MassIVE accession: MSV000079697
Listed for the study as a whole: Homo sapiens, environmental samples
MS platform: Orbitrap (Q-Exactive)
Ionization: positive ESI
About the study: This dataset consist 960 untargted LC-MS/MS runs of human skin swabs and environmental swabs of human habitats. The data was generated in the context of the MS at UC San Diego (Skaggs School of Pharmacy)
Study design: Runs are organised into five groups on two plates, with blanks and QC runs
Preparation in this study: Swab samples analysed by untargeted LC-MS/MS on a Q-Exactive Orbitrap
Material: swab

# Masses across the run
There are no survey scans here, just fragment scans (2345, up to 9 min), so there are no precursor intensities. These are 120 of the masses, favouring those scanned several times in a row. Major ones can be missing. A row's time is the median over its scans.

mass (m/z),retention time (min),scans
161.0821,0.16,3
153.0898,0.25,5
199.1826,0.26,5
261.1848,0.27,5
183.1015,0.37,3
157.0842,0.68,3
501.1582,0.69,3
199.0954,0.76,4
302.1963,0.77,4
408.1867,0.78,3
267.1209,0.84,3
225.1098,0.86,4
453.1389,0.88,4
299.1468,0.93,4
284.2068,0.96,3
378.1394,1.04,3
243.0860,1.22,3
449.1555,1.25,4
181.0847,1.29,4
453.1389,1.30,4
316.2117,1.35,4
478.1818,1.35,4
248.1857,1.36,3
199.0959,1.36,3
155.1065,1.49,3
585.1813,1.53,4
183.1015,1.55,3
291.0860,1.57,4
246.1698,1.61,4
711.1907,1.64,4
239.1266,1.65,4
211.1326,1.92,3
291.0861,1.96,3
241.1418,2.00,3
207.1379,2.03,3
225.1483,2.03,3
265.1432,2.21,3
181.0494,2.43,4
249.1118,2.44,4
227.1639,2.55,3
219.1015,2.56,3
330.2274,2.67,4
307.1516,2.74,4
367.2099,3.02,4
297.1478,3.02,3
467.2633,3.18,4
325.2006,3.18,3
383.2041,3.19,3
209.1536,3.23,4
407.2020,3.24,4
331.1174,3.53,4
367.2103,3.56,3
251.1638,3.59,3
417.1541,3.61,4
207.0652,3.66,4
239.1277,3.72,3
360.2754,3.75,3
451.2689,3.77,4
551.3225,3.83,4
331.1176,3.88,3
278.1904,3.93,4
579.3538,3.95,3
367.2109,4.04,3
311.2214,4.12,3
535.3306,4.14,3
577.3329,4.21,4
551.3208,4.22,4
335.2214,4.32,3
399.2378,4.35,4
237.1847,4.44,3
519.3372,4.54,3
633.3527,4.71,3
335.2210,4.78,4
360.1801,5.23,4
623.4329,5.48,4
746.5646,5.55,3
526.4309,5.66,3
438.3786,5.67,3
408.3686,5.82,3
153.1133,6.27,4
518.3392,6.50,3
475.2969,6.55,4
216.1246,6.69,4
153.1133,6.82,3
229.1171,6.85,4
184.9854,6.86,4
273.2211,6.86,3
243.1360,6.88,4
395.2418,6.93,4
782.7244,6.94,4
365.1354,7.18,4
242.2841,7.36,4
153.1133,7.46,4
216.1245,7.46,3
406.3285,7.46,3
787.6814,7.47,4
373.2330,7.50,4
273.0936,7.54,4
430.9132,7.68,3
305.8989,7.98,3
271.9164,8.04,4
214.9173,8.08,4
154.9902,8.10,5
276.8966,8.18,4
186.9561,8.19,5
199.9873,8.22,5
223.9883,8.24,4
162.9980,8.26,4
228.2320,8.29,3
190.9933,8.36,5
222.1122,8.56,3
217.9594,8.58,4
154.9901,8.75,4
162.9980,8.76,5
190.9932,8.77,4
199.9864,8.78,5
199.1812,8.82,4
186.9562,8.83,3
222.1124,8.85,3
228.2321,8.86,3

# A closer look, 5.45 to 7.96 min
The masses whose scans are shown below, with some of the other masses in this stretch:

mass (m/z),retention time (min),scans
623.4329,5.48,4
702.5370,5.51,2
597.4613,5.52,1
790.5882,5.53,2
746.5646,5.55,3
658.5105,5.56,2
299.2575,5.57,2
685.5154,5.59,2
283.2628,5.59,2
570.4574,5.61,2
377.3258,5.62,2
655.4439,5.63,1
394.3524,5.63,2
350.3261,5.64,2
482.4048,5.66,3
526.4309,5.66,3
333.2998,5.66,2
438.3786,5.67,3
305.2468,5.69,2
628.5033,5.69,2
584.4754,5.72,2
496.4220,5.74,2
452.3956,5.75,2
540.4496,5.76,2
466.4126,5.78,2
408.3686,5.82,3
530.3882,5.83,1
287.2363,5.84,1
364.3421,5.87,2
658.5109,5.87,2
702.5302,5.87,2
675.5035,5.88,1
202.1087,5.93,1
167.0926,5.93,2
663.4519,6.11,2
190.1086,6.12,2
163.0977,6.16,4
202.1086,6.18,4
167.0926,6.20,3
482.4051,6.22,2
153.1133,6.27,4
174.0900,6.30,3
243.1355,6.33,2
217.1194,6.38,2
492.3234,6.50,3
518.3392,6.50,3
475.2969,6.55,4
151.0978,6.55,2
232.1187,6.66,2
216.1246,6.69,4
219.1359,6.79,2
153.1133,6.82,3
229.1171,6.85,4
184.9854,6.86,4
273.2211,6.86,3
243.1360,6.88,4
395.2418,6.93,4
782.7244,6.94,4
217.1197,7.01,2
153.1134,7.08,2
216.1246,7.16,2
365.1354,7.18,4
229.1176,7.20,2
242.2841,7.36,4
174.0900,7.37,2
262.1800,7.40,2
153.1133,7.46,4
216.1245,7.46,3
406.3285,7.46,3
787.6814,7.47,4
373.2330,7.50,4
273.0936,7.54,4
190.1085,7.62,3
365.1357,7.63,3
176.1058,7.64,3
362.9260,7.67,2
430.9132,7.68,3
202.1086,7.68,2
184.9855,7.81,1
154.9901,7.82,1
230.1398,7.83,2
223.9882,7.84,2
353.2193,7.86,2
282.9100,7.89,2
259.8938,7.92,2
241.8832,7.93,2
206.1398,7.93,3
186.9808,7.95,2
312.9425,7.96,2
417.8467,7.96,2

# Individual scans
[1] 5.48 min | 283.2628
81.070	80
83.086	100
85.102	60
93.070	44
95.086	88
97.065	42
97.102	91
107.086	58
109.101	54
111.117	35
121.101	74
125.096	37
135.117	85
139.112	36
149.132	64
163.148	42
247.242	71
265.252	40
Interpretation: Composition C18H35O2+; not identified further.
Peak formulas, by exact mass: 81.070 C6H9+ | 83.086 C6H11+ | 85.102 C6H13+ (C12H22O2 lost) | 93.070 C7H9+ | 95.086 C7H11+ (C11H24O2 lost) | 97.065 C6H9O+ (C12H26O lost) | 97.102 C7H13+ (C11H22O2 lost) | 107.086 C8H11+ | 109.101 C8H13+ (C10H22O2 lost) | 111.117 C8H15+ (C10H20O2 lost) | 135.117 C10H15+ | 139.112 C9H15O+ (C9H20O lost) | 149.132 C11H17+ | 247.242 C18H31+ (2 H2O lost) | 265.252 C18H33O+ (H2O lost)

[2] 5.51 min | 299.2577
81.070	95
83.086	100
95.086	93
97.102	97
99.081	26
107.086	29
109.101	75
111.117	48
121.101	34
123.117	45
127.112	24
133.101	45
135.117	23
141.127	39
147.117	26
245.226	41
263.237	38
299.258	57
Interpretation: Composition C18H35O3+; not identified further.
Peak formulas, by exact mass: 81.070 C6H9+ | 83.086 C6H11+ | 95.086 C7H11+ | 97.102 C7H13+ | 99.081 C6H11O+ | 107.086 C8H11+ | 109.101 C8H13+ (C10H22O3 lost) | 111.117 C8H15+ (C10H20O3 lost) | 123.117 C9H15+ (C9H20O3 lost) | 127.112 C8H15O+ (C10H20O2 lost) | 135.117 C10H15+ | 141.127 C9H17O+ (C9H18O2 lost) | 147.117 C11H15+ | 245.226 C18H29+ (3 H2O lost) | 263.237 C18H31O+ (2 H2O lost) | 299.258 C18H35O3+ (precursor)

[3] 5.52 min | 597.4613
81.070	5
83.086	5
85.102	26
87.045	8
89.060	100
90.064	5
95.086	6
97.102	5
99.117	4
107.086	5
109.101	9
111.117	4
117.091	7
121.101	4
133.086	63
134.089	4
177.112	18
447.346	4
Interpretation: Low-mass fragments fit 117.091 C6H13O2+, 109.101 C8H13+, 107.086 C8H11+, 97.102 C7H13+, 95.086 C7H11+, 89.060 C4H9O2+, 87.045 C4H7O2+, 85.102 C6H13+. Commonly read as 89.060 (polyethylene glycol unit), though other structures fit. Formula: undetermined. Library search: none.

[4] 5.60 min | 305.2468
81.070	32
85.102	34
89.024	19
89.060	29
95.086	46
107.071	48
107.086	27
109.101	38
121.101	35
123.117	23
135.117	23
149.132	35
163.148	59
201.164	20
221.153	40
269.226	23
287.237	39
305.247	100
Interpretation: Composition C20H33O2+; not identified further.
Peak formulas, by exact mass: 81.070 C6H9+ | 85.102 C6H13+ | 95.086 C7H11+ | 107.086 C8H11+ (C12H22O2 lost) | 109.101 C8H13+ (C12H20O2 lost) | 123.117 C9H15+ (C11H18O2 lost) | 135.117 C10H15+ (C10H18O2 lost) | 149.132 C11H17+ (C9H16O2 lost) | 163.148 C12H19+ (C8H14O2 lost) | 201.164 C15H21+ (C5H12O2 lost) | 221.153 C14H21O2+ (C6H12 lost) | 269.226 C20H29+ (2 H2O lost) | 287.237 C20H31O+ (H2O lost) | 305.247 C20H33O2+ (precursor)

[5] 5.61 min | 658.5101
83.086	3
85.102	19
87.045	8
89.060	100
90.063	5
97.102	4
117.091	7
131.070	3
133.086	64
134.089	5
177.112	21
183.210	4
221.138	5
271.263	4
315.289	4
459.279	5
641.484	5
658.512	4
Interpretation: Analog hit: Polidocanol | CCCCCCCCCCCCOCCOCCOCCOCCOCCOCCOCCOCCOCCO | [M+NH4]+ | delta +58.0419 | +C3H6O. Likely C33H68O11, observed as [M+NH4]+. The formula is firmer than the structure.
Peak formulas, by exact mass: 83.086 C6H11+ | 85.102 C6H13+ | 87.045 C4H7O2+ | 89.060 C4H9O2+ | 97.102 C7H13+ | 117.091 C6H13O2+ | 131.070 C6H11O3+ | 177.112 C8H17O4+ | 221.138 C10H21O5+ | 271.263 C17H35O2+ | 315.289 C19H39O3+ | 641.484 C33H69O11+ (NH3 lost) | 658.512 C33H72NO11+ (precursor)

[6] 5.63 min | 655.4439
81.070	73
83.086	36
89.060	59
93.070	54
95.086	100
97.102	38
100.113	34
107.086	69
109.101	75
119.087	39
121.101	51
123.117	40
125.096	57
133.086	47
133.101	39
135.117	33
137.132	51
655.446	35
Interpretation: Low-mass fragments fit 137.132 C10H17+, 135.117 C10H15+, 123.117 C9H15+, 109.101 C8H13+, 107.086 C8H11+, 100.113 C6H14N+, 97.102 C7H13+, 95.086 C7H11+, 93.070 C7H9+, 89.060 C4H9O2+, 83.086 C6H11+, 81.070 C6H9+. Commonly read as 89.060 (polyethylene glycol unit), though other structures fit. Formula candidates: C35H64N2O7P+ 0.27. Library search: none.

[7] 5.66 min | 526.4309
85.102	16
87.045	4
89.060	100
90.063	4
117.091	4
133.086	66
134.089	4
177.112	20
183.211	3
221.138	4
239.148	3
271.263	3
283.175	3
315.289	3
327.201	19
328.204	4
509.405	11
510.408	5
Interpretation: C27H60NO8+; most likely C27H56O8 as [M+NH4]+. No structure assigned. Likely class: Organooxygen compounds.
Peak formulas, by exact mass: 85.102 C6H13+ | 327.201 C14H31O8+ (C13H29N lost) | 509.405 C27H57O8+ (NH3 lost)
Possible structures for C27H56O8 [M+NH4]+ (probability): CCCCCCCCCCCCCOCCOCCOCCOCCOCCOCCOCCO (0.19) | CCCCCCCCCCCC(C)OCCOCCOCCOCCOCCOCCOCCO (in silico) (0.10) | not listed (0.71)

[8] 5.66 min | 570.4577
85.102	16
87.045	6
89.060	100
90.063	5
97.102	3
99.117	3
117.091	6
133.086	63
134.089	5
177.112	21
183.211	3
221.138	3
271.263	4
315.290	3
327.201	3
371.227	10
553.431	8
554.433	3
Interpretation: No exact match. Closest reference: Polidocanol, CCCCCCCCCCCCOCCOCCOCCOCCOCCOCCOCCOCCOCCO ([M+NH4]+ 600.4681), shifted by -30.0106 (-CH2O). Formula C29H60O9, [M+NH4]+. The scaffold is a hypothesis.
Peak formulas, by exact mass: 85.102 C6H13+ | 87.045 C4H7O2+ | 89.060 C4H9O2+ | 97.102 C7H13+ | 99.117 C7H15+ | 117.091 C6H13O2+ | 177.112 C8H17O4+ | 183.211 C13H27+ | 221.138 C10H21O5+ | 271.263 C17H35O2+ | 327.201 C14H31O8+ | 371.227 C16H35O9+ (C13H29N lost) | 553.431 C29H61O9+ (NH3 lost)

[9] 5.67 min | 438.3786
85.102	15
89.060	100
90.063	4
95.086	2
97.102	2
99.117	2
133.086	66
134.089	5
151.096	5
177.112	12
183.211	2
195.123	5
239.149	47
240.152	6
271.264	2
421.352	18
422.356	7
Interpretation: C23H52NO6+; most likely C23H48O6 as [M+NH4]+. No structure assigned.
Peak formulas, by exact mass: 85.102 C6H13+ | 151.096 C6H15O4+ | 195.123 C8H19O5+ | 239.149 C10H23O6+ (C13H29N lost) | 421.352 C23H49O6+ (NH3 lost)

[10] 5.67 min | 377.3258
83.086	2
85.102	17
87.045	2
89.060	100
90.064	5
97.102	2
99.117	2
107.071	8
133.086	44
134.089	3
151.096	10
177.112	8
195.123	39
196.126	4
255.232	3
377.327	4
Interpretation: C21H45O5+; most likely C21H44O5 as [M+H]+. No structure assigned.
Peak formulas, by exact mass: 85.102 C6H13+ | 107.071 C4H11O3+ | 151.096 C6H15O4+ | 195.123 C8H19O5+ (C13H26 lost) | 377.327 C21H45O5+ (precursor)
Possible structures for C21H44O5 [M+H]+ (probability): 2-[2-[2-(2-tridecoxyethoxy)ethoxy]ethoxy]ethanol, CCCCCCCCCCCCCOCCOCCOCCOCCO (0.43) | 2-[2-[2-[2-(11-methyldodecoxy)ethoxy]ethoxy]ethoxy]ethanol, CC(C)CCCCCCCCCCOCCOCCOCCOCCO (0.05) | not listed (0.52)

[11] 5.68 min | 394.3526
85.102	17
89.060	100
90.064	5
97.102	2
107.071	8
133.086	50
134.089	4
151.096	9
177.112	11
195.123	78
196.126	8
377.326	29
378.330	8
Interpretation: Comes out with scan 10, and the two masses fit one molecule, C21H44O5, as [M+H]+ there and [M+NH4]+ here. So this ion is probably C21H48NO5+.
Peak formulas, by exact mass: 85.102 C6H13+ | 107.071 C4H11O3+ | 151.096 C6H15O4+ | 195.123 C8H19O5+ (C13H29N lost) | 377.326 C21H45O5+ (NH3 lost)

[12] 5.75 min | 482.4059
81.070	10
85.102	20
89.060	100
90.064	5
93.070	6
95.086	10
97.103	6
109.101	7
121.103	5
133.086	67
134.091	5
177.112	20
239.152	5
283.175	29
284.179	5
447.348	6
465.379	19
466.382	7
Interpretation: C25H56NO7+; most likely C25H52O7 as [M+NH4]+. No structure assigned. Likely class: Organooxygen compounds.
Peak formulas, by exact mass: 81.070 C6H9+ | 85.102 C6H13+ | 93.070 C7H9+ | 95.086 C7H11+ | 109.101 C8H13+ | 283.175 C12H27O7+ (C13H29N lost) | 465.379 C25H53O7+ (NH3 lost)

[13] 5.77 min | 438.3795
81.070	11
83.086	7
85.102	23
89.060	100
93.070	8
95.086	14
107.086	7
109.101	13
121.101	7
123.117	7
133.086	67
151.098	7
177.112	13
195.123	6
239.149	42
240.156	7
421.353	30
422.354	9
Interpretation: C23H52NO6+; most likely C23H48O6 as [M+NH4]+. No structure assigned.
Peak formulas, by exact mass: 81.070 C6H9+ | 83.086 C6H11+ | 85.102 C6H13+ | 93.070 C7H9+ | 95.086 C7H11+ | 107.086 C8H11+ | 109.101 C8H13+ | 123.117 C9H15+ | 195.123 C8H19O5+ | 239.149 C10H23O6+ (C13H29N lost) | 421.353 C23H49O6+ (NH3 lost)

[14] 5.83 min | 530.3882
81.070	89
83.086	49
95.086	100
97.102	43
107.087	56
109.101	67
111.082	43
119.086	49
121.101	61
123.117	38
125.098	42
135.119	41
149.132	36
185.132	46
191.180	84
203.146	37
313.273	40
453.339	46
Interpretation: Low-mass fragments fit 149.132 C11H17+, 123.117 C9H15+, 119.086 C9H11+, 109.101 C8H13+, 97.102 C7H13+, 95.086 C7H11+, 83.086 C6H11+, 81.070 C6H9+. Formula: undetermined. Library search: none.

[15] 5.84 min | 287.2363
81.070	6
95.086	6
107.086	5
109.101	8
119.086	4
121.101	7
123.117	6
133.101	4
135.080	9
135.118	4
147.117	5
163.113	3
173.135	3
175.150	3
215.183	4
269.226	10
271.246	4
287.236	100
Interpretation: Composition C20H31O+; not identified further.

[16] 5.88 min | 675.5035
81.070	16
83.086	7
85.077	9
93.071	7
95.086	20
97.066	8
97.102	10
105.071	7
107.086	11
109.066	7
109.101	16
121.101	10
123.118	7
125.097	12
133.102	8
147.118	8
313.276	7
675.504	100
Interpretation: C35H72NaO10+; most likely C35H72O10 as [M+Na]+. No structure assigned. Another ion of the same compound would help confirm this.
Peak formulas, by exact mass: 81.070 C6H9+ | 83.086 C6H11+ | 93.071 C7H9+ | 95.086 C7H11+ | 97.066 C6H9O+ | 97.102 C7H13+ | 105.071 C8H9+ | 107.086 C8H11+ | 109.066 C7H9O+ | 109.101 C8H13+ | 123.118 C9H15+ | 147.118 C11H15+ | 675.504 C35H72NaO10+ (precursor)

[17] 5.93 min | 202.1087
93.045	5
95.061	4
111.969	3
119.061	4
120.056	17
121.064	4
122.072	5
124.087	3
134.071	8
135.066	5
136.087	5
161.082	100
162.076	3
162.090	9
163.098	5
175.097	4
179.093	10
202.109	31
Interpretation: Composition C10H12N5+; not identified further.
Peak formulas, by exact mass: 93.045 C5H5N2+ (C5H7N3 lost) | 120.056 C6H6N3+ (C4H6N2 lost) | 122.072 C6H8N3+ (C4H4N2 lost) | 134.071 C7H8N3+ (C3H4N2 lost) | 136.087 C7H10N3+ (C3H2N2 lost) | 161.082 C8H9N4+ (C2H3N lost) | 163.098 C8H11N4+ (C2HN lost) | 202.109 C10H12N5+ (precursor)

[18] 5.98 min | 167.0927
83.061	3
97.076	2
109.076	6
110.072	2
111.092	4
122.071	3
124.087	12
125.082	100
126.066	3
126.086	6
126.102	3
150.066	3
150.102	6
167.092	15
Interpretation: C7H11N4O+; most likely C7H10N4O as [M+H]+. No structure assigned. Likely class: Organonitrogen compounds.
Peak formulas, by exact mass: 109.076 C6H9N2+ (CH2N2O lost) | 111.092 C6H11N2+ (CN2O lost) | 124.087 C6H10N3+ (HNCO lost) | 125.082 C5H9N4+ (C2H2O lost) | 167.092 C7H11N4O+ (precursor)
Possible structures for C7H10N4O [M+H]+ (probability): CC(=O)Nc1nc(C)nc(C)n1 (in silico) (0.06) | CC(=O)Nc1nnc(C)c(C)n1 (in silico) (0.05) | N-[6-(methylamino)pyrimidin-4-yl]acetamide, CNc1cc(NC(C)=O)ncn1 (0.04) | not listed (0.85)

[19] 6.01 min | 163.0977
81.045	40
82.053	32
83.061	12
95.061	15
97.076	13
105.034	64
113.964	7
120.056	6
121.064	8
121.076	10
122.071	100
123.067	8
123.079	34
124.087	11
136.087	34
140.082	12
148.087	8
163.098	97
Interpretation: Composition C8H11N4+; not identified further.
Peak formulas, by exact mass: 81.045 C4H5N2+ (C4H6N2 lost) | 83.061 C4H7N2+ (C4H4N2 lost) | 95.061 C5H7N2+ (C3H4N2 lost) | 97.076 C5H9N2+ (C3H2N2 lost) | 120.056 C6H6N3+ (C2H5N lost) | 121.076 C7H9N2+ (CH2N2 lost) | 122.071 C6H8N3+ (C2H3N lost) | 124.087 C6H10N3+ (C2HN lost) | 136.087 C7H10N3+ (HCN lost) | 163.098 C8H11N4+ (precursor)

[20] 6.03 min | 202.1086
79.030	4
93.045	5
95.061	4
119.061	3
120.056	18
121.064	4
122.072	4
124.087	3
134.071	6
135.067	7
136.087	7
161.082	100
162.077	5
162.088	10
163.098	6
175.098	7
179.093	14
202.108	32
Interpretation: Composition C10H12N5+; not identified further.
Peak formulas, by exact mass: 79.030 C4H3N2+ (C6H9N3 lost) | 93.045 C5H5N2+ (C5H7N3 lost) | 95.061 C5H7N2+ (C5H5N3 lost) | 120.056 C6H6N3+ (C4H6N2 lost) | 122.072 C6H8N3+ (C4H4N2 lost) | 134.071 C7H8N3+ (C3H4N2 lost) | 136.087 C7H10N3+ (C3H2N2 lost) | 161.082 C8H9N4+ (C2H3N lost) | 162.077 C7H8N5+ (C3H4 lost) | 163.098 C8H11N4+ (C2HN lost) | 175.098 C9H11N4+ (HCN lost) | 202.108 C10H12N5+ (precursor)

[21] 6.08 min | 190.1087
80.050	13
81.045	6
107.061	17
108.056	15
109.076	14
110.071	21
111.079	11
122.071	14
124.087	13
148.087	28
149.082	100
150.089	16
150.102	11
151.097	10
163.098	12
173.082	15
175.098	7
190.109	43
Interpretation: Composition C9H12N5+; not identified further.
Peak formulas, by exact mass: 80.050 C5H6N+ (C4H6N4 lost) | 81.045 C4H5N2+ (C5H7N3 lost) | 107.061 C6H7N2+ (C3H5N3 lost) | 108.056 C5H6N3+ (C4H6N2 lost) | 109.076 C6H9N2+ (C3H3N3 lost) | 110.071 C5H8N3+ (C4H4N2 lost) | 122.071 C6H8N3+ (C3H4N2 lost) | 124.087 C6H10N3+ (C3H2N2 lost) | 148.087 C8H10N3+ (CH2N2 lost) | 149.082 C7H9N4+ (C2H3N lost) | 150.102 C8H12N3+ (CN2 lost) | 151.097 C7H11N4+ (C2HN lost) | 163.098 C8H11N4+ (HCN lost) | 173.082 C9H9N4+ (NH3 lost) | 190.109 C9H12N5+ (precursor)

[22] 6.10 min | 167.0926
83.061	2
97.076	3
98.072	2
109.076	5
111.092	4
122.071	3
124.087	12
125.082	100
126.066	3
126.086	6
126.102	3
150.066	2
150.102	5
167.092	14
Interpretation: C7H11N4O+; most likely C7H10N4O as [M+H]+. No structure assigned. Likely class: Organonitrogen compounds.
Peak formulas, by exact mass: 109.076 C6H9N2+ (CH2N2O lost) | 124.087 C6H10N3+ (HNCO lost) | 125.082 C5H9N4+ (C2H2O lost) | 167.092 C7H11N4O+ (precursor)
Possible structures for C7H10N4O [M+H]+ (probability): CC(=O)Nc1nc(C)nc(C)n1 (in silico) (0.06) | CC(=O)Nc1nnc(C)c(C)n1 (in silico) (0.05) | N-[6-(methylamino)pyrimidin-4-yl]acetamide, CNc1cc(NC(C)=O)ncn1 (0.04) | not listed (0.85)

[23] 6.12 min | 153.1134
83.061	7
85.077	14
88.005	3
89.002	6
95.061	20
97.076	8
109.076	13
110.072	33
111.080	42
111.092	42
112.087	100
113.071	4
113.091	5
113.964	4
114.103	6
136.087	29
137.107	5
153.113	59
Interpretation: Composition C7H13N4+; not identified further.
Peak formulas, by exact mass: 83.061 C4H7N2+ (C3H6N2 lost) | 85.077 C4H9N2+ (C3H4N2 lost) | 95.061 C5H7N2+ (C2H6N2 lost) | 97.076 C5H9N2+ (C2H4N2 lost) | 109.076 C6H9N2+ (CH4N2 lost) | 110.072 C5H8N3+ (C2H5N lost) | 111.092 C6H11N2+ (CH2N2 lost) | 112.087 C5H10N3+ (C2H3N lost) | 114.103 C5H12N3+ (C2HN lost) | 136.087 C7H10N3+ (NH3 lost) | 153.113 C7H13N4+ (precursor)

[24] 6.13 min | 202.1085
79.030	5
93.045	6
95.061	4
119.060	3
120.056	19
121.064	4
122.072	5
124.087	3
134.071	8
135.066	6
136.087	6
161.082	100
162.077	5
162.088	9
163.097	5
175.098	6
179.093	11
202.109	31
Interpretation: Composition C10H12N5+; not identified further.
Peak formulas, by exact mass: 79.030 C4H3N2+ (C6H9N3 lost) | 93.045 C5H5N2+ (C5H7N3 lost) | 95.061 C5H7N2+ (C5H5N3 lost) | 120.056 C6H6N3+ (C4H6N2 lost) | 122.072 C6H8N3+ (C4H4N2 lost) | 134.071 C7H8N3+ (C3H4N2 lost) | 136.087 C7H10N3+ (C3H2N2 lost) | 161.082 C8H9N4+ (C2H3N lost) | 162.077 C7H8N5+ (C3H4 lost) | 163.097 C8H11N4+ (C2HN lost) | 175.098 C9H11N4+ (HCN lost) | 202.109 C10H12N5+ (precursor)

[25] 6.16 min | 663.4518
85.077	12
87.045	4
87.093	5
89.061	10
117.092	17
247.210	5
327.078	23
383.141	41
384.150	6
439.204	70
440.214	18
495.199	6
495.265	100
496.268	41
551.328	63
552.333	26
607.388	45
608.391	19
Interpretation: Neutral formula C42H63O4P ([M+H]+); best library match Tris(2,4-di-tert-butylphenyl)phosphate, SMILES CC(C)(C)c1ccc(OP(=O)(Oc2ccc(C(C)(C)C)cc2C(C)(C)C)Oc2ccc(C(C)(C)C)cc2C(C)(C)C)c(C(C)(C)C)c1.
Peak formulas, by exact mass: 327.078 C18H16O4P+ | 383.141 C22H24O4P+ | 439.204 C26H32O4P+ | 495.265 C30H40O4P+ (C12H24 lost) | 551.328 C34H48O4P+ (C8H16 lost) | 607.388 C38H56O4P+ (C4H8 lost)

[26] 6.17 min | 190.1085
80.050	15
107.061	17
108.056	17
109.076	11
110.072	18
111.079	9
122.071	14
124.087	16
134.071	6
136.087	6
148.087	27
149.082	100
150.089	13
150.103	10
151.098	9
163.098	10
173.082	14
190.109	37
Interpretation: Composition C9H12N5+; not identified further.
Peak formulas, by exact mass: 80.050 C5H6N+ (C4H6N4 lost) | 107.061 C6H7N2+ (C3H5N3 lost) | 108.056 C5H6N3+ (C4H6N2 lost) | 109.076 C6H9N2+ (C3H3N3 lost) | 110.072 C5H8N3+ (C4H4N2 lost) | 122.071 C6H8N3+ (C3H4N2 lost) | 124.087 C6H10N3+ (C3H2N2 lost) | 134.071 C7H8N3+ (C2H4N2 lost) | 136.087 C7H10N3+ (C2H2N2 lost) | 148.087 C8H10N3+ (CH2N2 lost) | 149.082 C7H9N4+ (C2H3N lost) | 150.103 C8H12N3+ (CN2 lost) | 151.098 C7H11N4+ (C2HN lost) | 163.098 C8H11N4+ (HCN lost) | 173.082 C9H9N4+ (NH3 lost) | 190.109 C9H12N5+ (precursor)

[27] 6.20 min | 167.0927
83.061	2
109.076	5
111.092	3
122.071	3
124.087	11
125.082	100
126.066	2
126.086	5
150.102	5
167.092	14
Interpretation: C7H11N4O+; most likely C7H10N4O as [M+H]+. No structure assigned. Likely class: Organonitrogen compounds.
Peak formulas, by exact mass: 109.076 C6H9N2+ (CH2N2O lost) | 124.087 C6H10N3+ (HNCO lost) | 125.082 C5H9N4+ (C2H2O lost) | 167.092 C7H11N4O+ (precursor)
Possible structures for C7H10N4O [M+H]+ (probability): CC(=O)Nc1nc(C)nc(C)n1 (in silico) (0.06) | CC(=O)Nc1nnc(C)c(C)n1 (in silico) (0.05) | N-[6-(methylamino)pyrimidin-4-yl]acetamide, CNc1cc(NC(C)=O)ncn1 (0.04) | not listed (0.85)

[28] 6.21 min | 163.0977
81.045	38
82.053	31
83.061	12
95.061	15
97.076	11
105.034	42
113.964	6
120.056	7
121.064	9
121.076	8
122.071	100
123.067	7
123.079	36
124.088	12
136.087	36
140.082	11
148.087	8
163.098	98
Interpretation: Composition C8H11N4+; not identified further.
Peak formulas, by exact mass: 81.045 C4H5N2+ (C4H6N2 lost) | 83.061 C4H7N2+ (C4H4N2 lost) | 95.061 C5H7N2+ (C3H4N2 lost) | 97.076 C5H9N2+ (C3H2N2 lost) | 120.056 C6H6N3+ (C2H5N lost) | 121.076 C7H9N2+ (CH2N2 lost) | 122.071 C6H8N3+ (C2H3N lost) | 124.088 C6H10N3+ (C2HN lost) | 136.087 C7H10N3+ (HCN lost) | 163.098 C8H11N4+ (precursor)

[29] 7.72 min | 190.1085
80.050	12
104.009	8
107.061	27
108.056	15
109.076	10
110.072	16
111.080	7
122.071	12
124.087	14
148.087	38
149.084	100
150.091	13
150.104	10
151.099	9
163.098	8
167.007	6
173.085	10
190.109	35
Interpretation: Composition C9H12N5+; not identified further.
Peak formulas, by exact mass: 80.050 C5H6N+ (C4H6N4 lost) | 107.061 C6H7N2+ (C3H5N3 lost) | 108.056 C5H6N3+ (C4H6N2 lost) | 109.076 C6H9N2+ (C3H3N3 lost) | 110.072 C5H8N3+ (C4H4N2 lost) | 122.071 C6H8N3+ (C3H4N2 lost) | 124.087 C6H10N3+ (C3H2N2 lost) | 148.087 C8H10N3+ (CH2N2 lost) | 150.091 C7H10N4+• | 163.098 C8H11N4+ (HCN lost) | 190.109 C9H12N5+ (precursor)

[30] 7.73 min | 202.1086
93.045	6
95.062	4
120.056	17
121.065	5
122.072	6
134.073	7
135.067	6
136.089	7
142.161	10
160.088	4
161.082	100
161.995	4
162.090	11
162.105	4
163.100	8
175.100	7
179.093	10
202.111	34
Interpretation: Ion formula probably C10H12N5+. This scan alone may not settle the call.
Peak formulas, by exact mass: 93.045 C5H5N2+ (C5H7N3 lost) | 120.056 C6H6N3+ (C4H6N2 lost) | 122.072 C6H8N3+ (C4H4N2 lost) | 161.082 C8H9N4+ (C2H3N lost) | 162.090 C8H10N4+•

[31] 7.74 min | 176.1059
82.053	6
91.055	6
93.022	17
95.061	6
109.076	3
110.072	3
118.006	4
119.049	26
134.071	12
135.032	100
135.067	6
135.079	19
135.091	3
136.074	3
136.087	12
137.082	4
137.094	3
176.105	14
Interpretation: Ion formula probably C11H14NO+. This scan alone may not settle the call.

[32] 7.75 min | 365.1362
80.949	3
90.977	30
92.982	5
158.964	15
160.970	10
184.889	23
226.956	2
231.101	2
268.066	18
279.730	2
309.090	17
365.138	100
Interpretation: Ion formula probably C20H22NaO5+. This scan alone may not settle the call.

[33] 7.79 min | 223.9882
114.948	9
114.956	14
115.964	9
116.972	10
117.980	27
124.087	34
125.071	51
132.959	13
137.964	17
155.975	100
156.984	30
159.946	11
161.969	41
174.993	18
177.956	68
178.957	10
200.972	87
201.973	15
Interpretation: Reads as inorganic or metal-containing ion.

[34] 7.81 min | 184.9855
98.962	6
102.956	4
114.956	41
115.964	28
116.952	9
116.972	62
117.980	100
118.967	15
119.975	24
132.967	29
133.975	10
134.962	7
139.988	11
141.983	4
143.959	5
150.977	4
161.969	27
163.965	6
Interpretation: Reads as inorganic or metal-containing ion.

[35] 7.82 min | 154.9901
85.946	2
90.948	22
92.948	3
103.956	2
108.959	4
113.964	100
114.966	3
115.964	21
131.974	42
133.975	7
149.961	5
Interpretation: Reads as inorganic or metal-containing ion.

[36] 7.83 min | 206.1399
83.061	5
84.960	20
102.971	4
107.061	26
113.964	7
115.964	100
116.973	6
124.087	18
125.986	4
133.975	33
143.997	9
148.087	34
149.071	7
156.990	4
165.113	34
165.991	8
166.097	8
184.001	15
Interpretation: Composition C10H16N5+; not identified further. This scan alone may not settle the call. Much of the strong signal is not assigned to this ion.

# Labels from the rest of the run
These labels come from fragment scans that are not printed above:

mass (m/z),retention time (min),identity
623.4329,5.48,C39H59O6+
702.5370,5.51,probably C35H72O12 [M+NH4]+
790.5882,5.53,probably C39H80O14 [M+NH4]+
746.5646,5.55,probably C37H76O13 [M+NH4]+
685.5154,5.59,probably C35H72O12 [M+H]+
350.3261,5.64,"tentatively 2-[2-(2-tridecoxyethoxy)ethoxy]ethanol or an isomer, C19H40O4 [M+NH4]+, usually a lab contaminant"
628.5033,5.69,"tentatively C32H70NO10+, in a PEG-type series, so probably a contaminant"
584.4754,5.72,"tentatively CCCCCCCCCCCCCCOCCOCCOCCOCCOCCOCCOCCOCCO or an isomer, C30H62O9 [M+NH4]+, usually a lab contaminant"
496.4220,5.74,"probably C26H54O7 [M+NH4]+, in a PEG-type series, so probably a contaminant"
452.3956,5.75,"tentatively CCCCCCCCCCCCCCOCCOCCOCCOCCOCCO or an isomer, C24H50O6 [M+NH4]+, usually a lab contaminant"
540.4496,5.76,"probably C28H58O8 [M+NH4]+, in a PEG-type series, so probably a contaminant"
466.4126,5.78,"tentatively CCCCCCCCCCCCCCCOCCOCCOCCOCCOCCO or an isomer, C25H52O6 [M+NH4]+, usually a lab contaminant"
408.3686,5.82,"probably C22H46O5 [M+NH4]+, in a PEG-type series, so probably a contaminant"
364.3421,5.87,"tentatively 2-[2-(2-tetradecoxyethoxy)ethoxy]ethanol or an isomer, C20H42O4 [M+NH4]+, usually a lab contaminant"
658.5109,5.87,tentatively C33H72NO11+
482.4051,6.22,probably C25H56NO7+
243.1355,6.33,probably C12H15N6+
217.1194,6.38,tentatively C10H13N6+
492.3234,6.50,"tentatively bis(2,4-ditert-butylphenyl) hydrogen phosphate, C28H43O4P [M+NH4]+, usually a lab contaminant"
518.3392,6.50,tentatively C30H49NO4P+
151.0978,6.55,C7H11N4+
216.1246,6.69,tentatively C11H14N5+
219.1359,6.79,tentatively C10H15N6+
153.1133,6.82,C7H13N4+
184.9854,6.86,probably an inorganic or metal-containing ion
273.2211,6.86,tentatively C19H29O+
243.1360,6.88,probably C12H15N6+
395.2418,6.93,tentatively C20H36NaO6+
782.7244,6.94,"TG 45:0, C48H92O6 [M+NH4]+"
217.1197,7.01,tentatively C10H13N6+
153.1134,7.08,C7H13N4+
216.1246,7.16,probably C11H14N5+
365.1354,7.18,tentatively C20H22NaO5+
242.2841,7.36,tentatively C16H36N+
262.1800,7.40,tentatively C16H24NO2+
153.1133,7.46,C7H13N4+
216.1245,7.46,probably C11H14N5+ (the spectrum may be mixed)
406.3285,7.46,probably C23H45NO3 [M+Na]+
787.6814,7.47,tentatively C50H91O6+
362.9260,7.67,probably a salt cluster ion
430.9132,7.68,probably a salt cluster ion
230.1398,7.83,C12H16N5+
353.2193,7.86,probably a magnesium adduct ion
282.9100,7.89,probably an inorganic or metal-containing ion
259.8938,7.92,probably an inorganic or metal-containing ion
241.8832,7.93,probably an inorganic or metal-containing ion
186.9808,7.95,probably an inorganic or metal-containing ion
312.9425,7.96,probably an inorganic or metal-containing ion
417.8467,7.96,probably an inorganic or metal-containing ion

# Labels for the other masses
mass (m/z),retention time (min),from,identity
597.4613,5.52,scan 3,unlabelled
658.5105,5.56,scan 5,probably C33H68O11 [M+NH4]+
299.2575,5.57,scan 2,C18H35O3+
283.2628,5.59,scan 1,C18H35O2+
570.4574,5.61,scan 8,"probably C29H60O9 [M+NH4]+, in a PEG-type series, so probably a contaminant"
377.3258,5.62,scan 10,"probably C21H44O5 [M+H]+, in a PEG-type series, so probably a contaminant"
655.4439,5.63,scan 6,unlabelled
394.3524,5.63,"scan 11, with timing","probably [M+NH4]+ of the molecule that gives 377.3258 (C21H44O5), in a PEG-type series, so probably a contaminant"
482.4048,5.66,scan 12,"probably C25H52O7 [M+NH4]+, in a PEG-type series, so probably a contaminant"
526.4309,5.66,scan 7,"probably C27H56O8 [M+NH4]+, in a PEG-type series, so probably a contaminant"
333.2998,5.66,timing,"probably [M+H]+ of the molecule that gives 350.3261 (tentatively 2-[2-(2-tridecoxyethoxy)ethoxy]ethanol or an isomer), usually a lab contaminant"
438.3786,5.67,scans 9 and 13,"probably C23H48O6 [M+NH4]+, in a PEG-type series, so probably a contaminant"
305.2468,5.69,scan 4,C20H33O2+
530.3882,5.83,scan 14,unlabelled
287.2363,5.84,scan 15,probably C20H31O+
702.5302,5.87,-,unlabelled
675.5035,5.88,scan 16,probably C35H72O10 [M+Na]+
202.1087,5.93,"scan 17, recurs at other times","C10H12N5+ (perhaps background, or a peak's tail)"
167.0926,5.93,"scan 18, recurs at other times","probably C7H10N4O [M+H]+ (perhaps background, or a peak's tail)"
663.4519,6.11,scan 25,"putatively Tris(2,4-di-tert-butylphenyl)phosphate, C42H63O4P [M+H]+, usually a lab contaminant"
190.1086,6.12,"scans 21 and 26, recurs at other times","C9H12N5+ (perhaps background, or a peak's tail)"
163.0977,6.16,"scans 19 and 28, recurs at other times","C8H11N4+ (perhaps background, or a peak's tail)"
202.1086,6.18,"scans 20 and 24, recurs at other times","C10H12N5+ (perhaps background, or a peak's tail)"
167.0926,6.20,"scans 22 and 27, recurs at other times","probably C7H10N4O [M+H]+ (perhaps background, or a peak's tail)"
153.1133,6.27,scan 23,C7H13N4+
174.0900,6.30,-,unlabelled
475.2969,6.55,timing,"probably [M+H]+ of the molecule that gives 492.3234 (C28H43O4P), usually a lab contaminant"
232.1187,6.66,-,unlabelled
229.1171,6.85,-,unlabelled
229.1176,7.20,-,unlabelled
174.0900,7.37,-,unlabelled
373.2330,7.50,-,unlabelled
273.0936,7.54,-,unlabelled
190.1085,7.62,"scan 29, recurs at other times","C9H12N5+ (perhaps background, or a peak's tail)"
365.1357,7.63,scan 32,tentatively C20H22NaO5+
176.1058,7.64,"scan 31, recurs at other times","tentatively C11H14NO+ (perhaps background, or a peak's tail)"
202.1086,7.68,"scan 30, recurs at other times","tentatively C10H12N5+ (perhaps background, or a peak's tail)"
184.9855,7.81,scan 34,probably an inorganic or metal-containing ion
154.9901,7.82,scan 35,probably an inorganic or metal-containing ion
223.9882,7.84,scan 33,probably an inorganic or metal-containing ion
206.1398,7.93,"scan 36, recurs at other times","probably C10H16N5+ (the spectrum may be mixed) (perhaps background, or a peak's tail)"

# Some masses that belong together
- At 5.62 min, 2 masses probably come from one molecule, C21H44O5, in a PEG-type series, so probably a contaminant: 377.3258 [M+H]+ and 394.3524 [M+NH4]+.
- At 5.64 min, 2 masses probably come from one molecule, tentatively 2-[2-(2-tridecoxyethoxy)ethoxy]ethanol or an isomer (C19H40O4), usually a lab contaminant: 350.3261 [M+NH4]+ and 333.2998 [M+H]+.
- At 6.50 min, 2 masses probably come from one molecule, tentatively bis(2,4-ditert-butylphenyl) hydrogen phosphate (C28H43O4P), usually a lab contaminant: 492.3234 [M+NH4]+ and 475.2969 [M+H]+.